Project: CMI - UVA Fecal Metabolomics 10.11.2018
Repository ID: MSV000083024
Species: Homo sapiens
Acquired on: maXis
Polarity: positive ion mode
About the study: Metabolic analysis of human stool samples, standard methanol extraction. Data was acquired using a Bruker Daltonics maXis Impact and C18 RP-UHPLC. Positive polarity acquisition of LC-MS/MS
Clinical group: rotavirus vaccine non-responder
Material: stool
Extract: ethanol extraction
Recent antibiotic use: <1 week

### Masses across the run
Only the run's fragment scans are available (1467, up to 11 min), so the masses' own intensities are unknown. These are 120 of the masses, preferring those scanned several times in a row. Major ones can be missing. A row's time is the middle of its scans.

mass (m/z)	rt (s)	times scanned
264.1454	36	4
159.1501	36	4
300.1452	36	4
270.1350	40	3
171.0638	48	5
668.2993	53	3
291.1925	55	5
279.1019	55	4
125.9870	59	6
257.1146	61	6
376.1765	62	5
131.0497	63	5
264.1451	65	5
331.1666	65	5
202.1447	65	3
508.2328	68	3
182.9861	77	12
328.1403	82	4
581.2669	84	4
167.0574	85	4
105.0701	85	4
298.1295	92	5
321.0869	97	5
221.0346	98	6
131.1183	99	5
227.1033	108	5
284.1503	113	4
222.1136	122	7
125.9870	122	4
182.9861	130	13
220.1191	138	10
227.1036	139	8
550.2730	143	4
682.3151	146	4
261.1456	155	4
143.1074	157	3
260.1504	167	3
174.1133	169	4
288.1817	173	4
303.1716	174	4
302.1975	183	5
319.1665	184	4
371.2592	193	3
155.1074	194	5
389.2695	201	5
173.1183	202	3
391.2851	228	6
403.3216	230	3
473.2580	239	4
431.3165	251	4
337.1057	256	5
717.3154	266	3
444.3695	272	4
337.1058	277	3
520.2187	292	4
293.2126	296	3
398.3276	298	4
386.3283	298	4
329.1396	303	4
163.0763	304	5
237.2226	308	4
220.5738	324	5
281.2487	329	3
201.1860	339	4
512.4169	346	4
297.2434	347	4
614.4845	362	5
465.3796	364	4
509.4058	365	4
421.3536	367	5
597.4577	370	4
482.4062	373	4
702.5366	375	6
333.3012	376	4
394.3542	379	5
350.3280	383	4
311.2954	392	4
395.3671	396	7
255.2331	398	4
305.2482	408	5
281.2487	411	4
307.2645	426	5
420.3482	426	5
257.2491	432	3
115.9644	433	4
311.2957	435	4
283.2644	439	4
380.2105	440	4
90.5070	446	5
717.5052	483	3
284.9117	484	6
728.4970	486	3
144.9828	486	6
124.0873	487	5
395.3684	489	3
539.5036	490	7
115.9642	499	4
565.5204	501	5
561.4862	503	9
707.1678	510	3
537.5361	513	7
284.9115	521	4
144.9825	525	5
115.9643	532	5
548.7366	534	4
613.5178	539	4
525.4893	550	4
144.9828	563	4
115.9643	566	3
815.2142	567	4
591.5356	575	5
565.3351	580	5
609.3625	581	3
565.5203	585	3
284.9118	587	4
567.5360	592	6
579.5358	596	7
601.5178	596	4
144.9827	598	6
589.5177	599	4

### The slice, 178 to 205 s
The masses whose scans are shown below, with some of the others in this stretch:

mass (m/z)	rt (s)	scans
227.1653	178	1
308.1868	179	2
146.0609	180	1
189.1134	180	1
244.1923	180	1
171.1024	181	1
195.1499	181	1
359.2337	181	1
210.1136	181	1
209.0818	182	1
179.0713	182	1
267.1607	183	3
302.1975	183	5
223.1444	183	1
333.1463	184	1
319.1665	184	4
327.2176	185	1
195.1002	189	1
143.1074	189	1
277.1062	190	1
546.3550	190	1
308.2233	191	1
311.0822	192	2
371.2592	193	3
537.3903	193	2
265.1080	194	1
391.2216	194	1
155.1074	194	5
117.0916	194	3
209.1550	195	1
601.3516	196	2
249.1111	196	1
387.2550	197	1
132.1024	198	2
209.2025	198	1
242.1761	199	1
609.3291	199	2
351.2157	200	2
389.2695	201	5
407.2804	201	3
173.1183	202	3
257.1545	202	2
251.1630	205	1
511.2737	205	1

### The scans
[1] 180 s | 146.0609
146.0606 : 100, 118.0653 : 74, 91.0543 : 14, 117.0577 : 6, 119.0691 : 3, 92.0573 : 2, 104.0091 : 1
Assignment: Ion formula C9H8NO+; adduct and structure open. (p = 1.00)

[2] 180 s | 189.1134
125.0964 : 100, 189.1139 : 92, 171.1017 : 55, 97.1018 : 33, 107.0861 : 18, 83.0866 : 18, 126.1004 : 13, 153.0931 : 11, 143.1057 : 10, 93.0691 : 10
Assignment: Peaks explained: 171.1017 C9H15O3+, 125.0964 C8H13O+. Tentatively Azelaic acid, O=C(O)CCCCCCCC(=O)O (C9H16O4, [M+H]+). (p = 0.68). Class: Fatty Acyls.
Chance of each structure for C9H16O4 [M+H]+: Azelaic acid, O=C(O)CCCCCCCC(=O)O: 0.68 | none of these: 0.32

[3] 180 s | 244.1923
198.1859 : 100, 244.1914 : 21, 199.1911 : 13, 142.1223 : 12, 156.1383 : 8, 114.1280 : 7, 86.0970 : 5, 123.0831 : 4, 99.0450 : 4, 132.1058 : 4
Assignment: Ion C13H26NO3+, likely [M+H]+ of C13H25NO3; structure open. (p = 0.76) Class: Carboxylic acids and derivatives. A better scan would help confirm this.

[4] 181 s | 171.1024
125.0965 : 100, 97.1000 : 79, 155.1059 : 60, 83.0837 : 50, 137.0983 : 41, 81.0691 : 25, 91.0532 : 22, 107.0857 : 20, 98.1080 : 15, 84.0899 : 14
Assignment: Appears at about the same time as scan 2, and together they fit one molecule, C9H16O4, as [M+H]+ there and [M+H-H2O]+ here. So this ion is probably C9H15O3+.

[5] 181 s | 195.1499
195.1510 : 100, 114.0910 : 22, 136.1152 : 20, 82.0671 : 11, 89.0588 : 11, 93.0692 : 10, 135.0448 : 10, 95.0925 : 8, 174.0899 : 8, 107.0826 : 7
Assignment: Best ion formula, uncertain: C11H19N2O+.

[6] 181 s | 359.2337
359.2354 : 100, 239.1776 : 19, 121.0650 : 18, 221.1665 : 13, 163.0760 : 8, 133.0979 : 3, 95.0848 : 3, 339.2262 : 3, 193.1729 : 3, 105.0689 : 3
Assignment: Best ion formula, uncertain: C21H31N2O3+. (p = 0.55)

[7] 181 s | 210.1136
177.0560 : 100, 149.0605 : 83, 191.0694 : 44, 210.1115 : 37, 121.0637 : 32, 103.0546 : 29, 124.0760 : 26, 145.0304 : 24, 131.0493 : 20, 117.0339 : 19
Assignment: Best ion formula, uncertain: C11H16NO3+.

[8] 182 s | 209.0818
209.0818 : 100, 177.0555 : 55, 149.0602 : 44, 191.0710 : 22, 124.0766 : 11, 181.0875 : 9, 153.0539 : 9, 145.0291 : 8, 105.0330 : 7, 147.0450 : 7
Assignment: Ion C11H13O4+, likely [M+H]+ of C11H12O4; structure open. (p = 0.94).
Chance of each structure for C11H12O4 [M+H]+: Sinapaldehyde, COc1cc(C=CC=O)cc(OC)c1O: 0.14 | none of these: 0.86

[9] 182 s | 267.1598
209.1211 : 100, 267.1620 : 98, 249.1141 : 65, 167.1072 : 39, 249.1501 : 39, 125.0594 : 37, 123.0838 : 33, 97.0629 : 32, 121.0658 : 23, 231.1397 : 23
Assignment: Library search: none. No formula scored well. Losses from the precursor: H2O to 249.1501, 2 H2O to 231.1397. Low-mass fragments fit 121.0658 C8H9O+.

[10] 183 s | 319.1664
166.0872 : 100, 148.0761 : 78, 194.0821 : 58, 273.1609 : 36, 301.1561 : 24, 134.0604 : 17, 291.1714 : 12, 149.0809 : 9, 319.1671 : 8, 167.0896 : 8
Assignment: Assigned product ions: 273.1609 C16H21N2O2+, 194.0821 C10H12NO3+, 166.0872 C9H12NO2+, 148.0761 C9H10NO+. Ion C17H23N2O4+, likely [M+H]+ of C17H22N2O4; structure open. (p = 0.96)

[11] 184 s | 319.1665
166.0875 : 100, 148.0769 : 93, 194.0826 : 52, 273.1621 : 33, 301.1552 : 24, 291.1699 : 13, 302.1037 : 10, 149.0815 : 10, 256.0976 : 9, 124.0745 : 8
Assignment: Ion C17H23N2O4+, likely [M+H]+ of C17H22N2O4; structure open. (p = 0.94)

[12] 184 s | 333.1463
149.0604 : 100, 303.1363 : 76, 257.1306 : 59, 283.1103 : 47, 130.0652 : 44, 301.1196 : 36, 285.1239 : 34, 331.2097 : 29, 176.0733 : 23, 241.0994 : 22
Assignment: Best ion formula, uncertain: C17H21N2O5+. Another ion of the same compound would help confirm this. (p = 0.66)

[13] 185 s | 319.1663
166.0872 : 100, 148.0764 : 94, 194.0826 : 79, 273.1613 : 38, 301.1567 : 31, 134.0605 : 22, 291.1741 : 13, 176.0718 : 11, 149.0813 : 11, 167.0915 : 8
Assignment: Ion C17H23N2O4+, likely [M+H]+ of C17H22N2O4; structure open. (p = 0.96)

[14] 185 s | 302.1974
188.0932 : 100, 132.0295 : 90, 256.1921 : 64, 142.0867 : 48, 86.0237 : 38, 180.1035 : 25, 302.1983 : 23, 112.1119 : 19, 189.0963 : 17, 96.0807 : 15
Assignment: Ion C15H28NO5+, likely [M+H]+ of C15H27NO5; structure open. (p = 0.98) Class: Carboxylic acids and derivatives.

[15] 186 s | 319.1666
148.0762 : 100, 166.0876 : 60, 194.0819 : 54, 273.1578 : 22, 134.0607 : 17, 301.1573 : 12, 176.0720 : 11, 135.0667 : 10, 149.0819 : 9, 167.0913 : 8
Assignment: Ion C17H23N2O4+, likely [M+H]+ of C17H22N2O4; structure open. (p = 0.86)

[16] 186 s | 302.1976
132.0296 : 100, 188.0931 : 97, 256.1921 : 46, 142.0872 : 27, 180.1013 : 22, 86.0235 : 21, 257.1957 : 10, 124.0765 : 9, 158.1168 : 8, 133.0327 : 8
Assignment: Ion C15H28NO5+, likely [M+H]+ of C15H27NO5; structure open. (p = 0.97) Class: Carboxylic acids and derivatives.

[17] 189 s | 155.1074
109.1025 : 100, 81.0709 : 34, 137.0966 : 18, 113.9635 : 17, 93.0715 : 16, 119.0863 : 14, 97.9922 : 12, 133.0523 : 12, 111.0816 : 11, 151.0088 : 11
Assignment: Ion formula C9H15O2+; adduct and structure open. (p = 1.00)

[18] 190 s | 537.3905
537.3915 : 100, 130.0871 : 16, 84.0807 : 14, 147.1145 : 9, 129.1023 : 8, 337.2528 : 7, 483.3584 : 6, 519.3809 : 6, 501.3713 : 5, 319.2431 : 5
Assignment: The precursor loses H2O (water) to 519.3809, H4O2 (two waters) to 501.3713. Lys-CA, C30H52N2O6, [M+H]+, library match (level 2). SMILES CC(CCC(=O)NC(CCCCN)C(=O)O)C1CCC2C3C(O)CC4CC(O)CCC4(C)C3CC(O)C12C

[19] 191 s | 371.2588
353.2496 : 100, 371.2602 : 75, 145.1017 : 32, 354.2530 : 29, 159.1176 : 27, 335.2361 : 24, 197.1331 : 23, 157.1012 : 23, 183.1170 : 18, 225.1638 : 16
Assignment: Level 3: related to the [M+H-2H2O]+ ion of cholic acid, CC(CCC(=O)O)C1CCC2C3C(O)CC4CC(O)CCC4(C)C3CC(O)C12C, with -H2 (-2.0157 Da). (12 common, 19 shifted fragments) That gives C24H35O3+. Treat the relationship as a lead only.

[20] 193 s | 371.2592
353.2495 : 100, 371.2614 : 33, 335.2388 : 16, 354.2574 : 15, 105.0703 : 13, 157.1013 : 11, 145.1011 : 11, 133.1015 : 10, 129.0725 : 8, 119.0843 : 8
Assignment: Fragments: 353.2495 C24H33O2+, 335.2388 C24H31O+. Ion formula C24H35O3+; adduct and structure open. (p = 1.00)

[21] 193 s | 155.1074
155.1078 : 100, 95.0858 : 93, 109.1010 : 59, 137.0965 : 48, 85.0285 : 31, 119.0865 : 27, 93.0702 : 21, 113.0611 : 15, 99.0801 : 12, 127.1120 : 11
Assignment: Fragment formulas: 137.0965 C9H13O+, 119.0865 C9H11+, 109.1010 C8H13+, 95.0858 C7H11+, 93.0702 C7H9+, 85.0285 C4H5O2+. Ion formula C9H15O2+; adduct and structure open. (p = 1.00)

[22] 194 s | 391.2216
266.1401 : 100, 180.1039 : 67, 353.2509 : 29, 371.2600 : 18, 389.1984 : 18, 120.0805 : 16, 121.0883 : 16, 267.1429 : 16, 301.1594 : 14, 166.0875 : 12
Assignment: Best ion formula, uncertain: C19H32N2NaO5+. Another ion of the same compound would help confirm this.

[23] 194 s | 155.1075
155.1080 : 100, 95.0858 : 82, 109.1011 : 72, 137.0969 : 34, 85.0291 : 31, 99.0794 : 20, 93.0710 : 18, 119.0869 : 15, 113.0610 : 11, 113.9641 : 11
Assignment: Ion formula C9H15O2+; adduct and structure open. (p = 1.00)

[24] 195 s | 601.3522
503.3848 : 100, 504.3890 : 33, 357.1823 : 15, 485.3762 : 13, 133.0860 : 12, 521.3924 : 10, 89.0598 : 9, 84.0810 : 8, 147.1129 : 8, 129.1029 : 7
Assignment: Ion C30H53N2O8S+, likely [M+H]+ of C30H52N2O8S; structure open. (p = 0.95) Class: Steroids and steroid derivatives.

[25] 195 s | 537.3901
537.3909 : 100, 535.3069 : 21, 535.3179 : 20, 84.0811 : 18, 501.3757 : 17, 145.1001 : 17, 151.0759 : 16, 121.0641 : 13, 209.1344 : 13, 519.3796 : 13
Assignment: Best ion formula, uncertain: C30H53N2O6+. A better scan would help confirm this.

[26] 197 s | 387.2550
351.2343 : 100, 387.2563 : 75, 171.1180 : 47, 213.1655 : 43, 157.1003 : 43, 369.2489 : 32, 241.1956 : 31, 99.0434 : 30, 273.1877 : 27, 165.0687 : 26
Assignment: Ion formula C24H35O4+; adduct and structure open.

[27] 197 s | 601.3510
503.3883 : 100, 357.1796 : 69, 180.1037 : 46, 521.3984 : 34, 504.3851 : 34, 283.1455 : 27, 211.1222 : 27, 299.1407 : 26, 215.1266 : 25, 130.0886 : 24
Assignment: Ion C30H53N2O8S+, likely [M+H]+ of C30H52N2O8S; structure open. (p = 0.90) Class: Steroids and steroid derivatives. A better scan would help confirm this.

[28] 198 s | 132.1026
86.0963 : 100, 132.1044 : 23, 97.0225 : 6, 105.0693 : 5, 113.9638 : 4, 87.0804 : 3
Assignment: Ion C6H14NO2+, likely [M+H]+ of C6H13NO2; structure open. (p = 0.98). Class: Carboxylic acids and derivatives.
Chance of each structure for C6H13NO2 [M+H]+: Isoleucine, CCC(C)C(N)C(=O)O: 0.27 | Leucine, CC(C)CC(N)C(=O)O: 0.05 | none of these: 0.68

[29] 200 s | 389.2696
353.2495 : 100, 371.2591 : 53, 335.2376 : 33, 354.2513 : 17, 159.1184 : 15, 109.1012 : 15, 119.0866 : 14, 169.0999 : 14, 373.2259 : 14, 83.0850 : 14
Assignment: Ion formula C24H37O4+; adduct and structure open. (p = 1.00). Class: Steroids and steroid derivatives.
Chance of each structure: 3,12-Diketocholanic acid, CC(CCC(=O)O)C1CCC2C3CCC4CC(=O)CCC4(C)C3CC(=O)C12C as [M+H]+: 0.25 | 7-Ketodeoxycholic acid, CC(CCC(=O)O)C1CCC2C3C(=O)CC4CC(O)CCC4(C)C3CC(O)C12C as [M+H-H2O]+: 0.05 | CC(CCC(=O)O)C1CCC2C3C(O)C(O)C4CC(O)CCC4(C)C3CC(O)C12C as [M+H-2H2O]+: 0.04 | none of these: 0.66

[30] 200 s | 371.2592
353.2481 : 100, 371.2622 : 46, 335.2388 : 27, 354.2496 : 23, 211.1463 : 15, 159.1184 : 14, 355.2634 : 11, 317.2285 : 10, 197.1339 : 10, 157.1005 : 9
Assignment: Assigned ions: 353.2481 C24H33O2+, 335.2388 C24H31O+. Ion formula C24H35O3+; adduct and structure open. (p = 1.00)

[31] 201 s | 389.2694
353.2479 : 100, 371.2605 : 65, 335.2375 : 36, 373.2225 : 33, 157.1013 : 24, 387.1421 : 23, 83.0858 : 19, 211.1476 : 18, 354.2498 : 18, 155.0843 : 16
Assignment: Ion formula C24H37O4+; adduct and structure open. (p = 1.00). Class: Steroids and steroid derivatives.
Chance of each structure: 7-Ketodeoxycholic acid, CC(CCC(=O)O)C1CCC2C3C(=O)CC4CC(O)CCC4(C)C3CC(O)C12C as [M+H-H2O]+: 0.26 | 3,12-Diketocholanic acid, CC(CCC(=O)O)C1CCC2C3CCC4CC(=O)CCC4(C)C3CC(=O)C12C as [M+H]+: 0.12 | 9(11),(5beta)-Cholenic acid-3alpha-ol-12-one, CC(CCC(=O)O)C1CCC2C3CCC4CC(O)CCC4(C)C3=CC(=O)C12C as [M+H]+: 0.05 | CC(CCC(=O)O)C1CCC2C3C(O)C(O)C4CC(O)CCC4(C)C3CC(O)C12C as [M+H-2H2O]+: 0.03 | none of these: 0.54

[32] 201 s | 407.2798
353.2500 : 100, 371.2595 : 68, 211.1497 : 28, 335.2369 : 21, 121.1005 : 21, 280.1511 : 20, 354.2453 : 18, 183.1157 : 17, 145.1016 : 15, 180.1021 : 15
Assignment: Fragment formulas: 371.2595 C24H35O3+, 353.2500 C24H33O2+. Ion formula C24H39O5+; adduct and structure open. (p = 0.99) Class: Steroids and steroid derivatives.

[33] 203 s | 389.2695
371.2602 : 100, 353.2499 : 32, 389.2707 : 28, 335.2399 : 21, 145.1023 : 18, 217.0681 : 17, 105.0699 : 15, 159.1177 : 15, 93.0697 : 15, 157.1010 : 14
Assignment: Fragments: 371.2602 C24H35O3+, 353.2499 C24H33O2+. Ion formula C24H37O4+; adduct and structure open. (p = 0.99) Class: Steroids and steroid derivatives.

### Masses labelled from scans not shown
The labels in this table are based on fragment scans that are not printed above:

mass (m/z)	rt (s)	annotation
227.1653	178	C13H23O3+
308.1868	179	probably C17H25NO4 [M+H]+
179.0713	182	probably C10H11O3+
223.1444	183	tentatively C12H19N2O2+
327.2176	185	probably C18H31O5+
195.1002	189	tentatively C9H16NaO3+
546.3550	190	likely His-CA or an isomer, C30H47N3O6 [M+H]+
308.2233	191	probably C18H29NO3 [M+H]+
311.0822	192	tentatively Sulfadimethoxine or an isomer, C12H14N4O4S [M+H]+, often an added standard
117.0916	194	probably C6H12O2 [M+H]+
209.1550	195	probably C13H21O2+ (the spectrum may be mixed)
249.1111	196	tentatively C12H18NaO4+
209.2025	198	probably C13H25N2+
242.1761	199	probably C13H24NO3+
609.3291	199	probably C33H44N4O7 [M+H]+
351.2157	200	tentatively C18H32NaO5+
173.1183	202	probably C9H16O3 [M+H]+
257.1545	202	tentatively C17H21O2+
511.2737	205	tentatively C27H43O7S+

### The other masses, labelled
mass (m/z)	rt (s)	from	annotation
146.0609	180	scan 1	C9H8NO+
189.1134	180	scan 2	tentatively Azelaic acid, C9H16O4 [M+H]+
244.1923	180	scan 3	probably C13H25NO3 [M+H]+
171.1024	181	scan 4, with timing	probably [M+H-H2O]+ of the molecule that gives 189.1134 (tentatively Azelaic acid)
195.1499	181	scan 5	tentatively C11H19N2O+
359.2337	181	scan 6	tentatively C21H31N2O3+
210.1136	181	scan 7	tentatively C11H16NO3+
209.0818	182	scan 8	probably C11H12O4 [M+H]+
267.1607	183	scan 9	no label
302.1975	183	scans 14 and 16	probably C15H27NO5 [M+H]+
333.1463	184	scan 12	tentatively C17H21N2O5+
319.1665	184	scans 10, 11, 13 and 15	probably C17H22N2O4 [M+H]+
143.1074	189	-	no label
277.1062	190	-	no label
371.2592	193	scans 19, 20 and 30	C24H35O3+
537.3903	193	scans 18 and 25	putatively Lys-CA, C30H52N2O6 [M+H]+
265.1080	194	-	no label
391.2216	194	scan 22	tentatively C19H32N2NaO5+
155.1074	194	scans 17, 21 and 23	C9H15O2+
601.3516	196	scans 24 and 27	probably C30H52N2O8S [M+H]+
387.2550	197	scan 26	probably C24H35O4+
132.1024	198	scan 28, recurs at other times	probably C6H13NO2 [M+H]+ (perhaps background, or a peak's tail)
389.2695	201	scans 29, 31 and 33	C24H37O4+
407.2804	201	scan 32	C24H39O5+
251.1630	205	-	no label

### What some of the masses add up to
- At 180 s, 2 masses probably come from one molecule, tentatively Azelaic acid (C9H16O4): 189.1134 [M+H]+ and 171.1024 [M+H-H2O]+.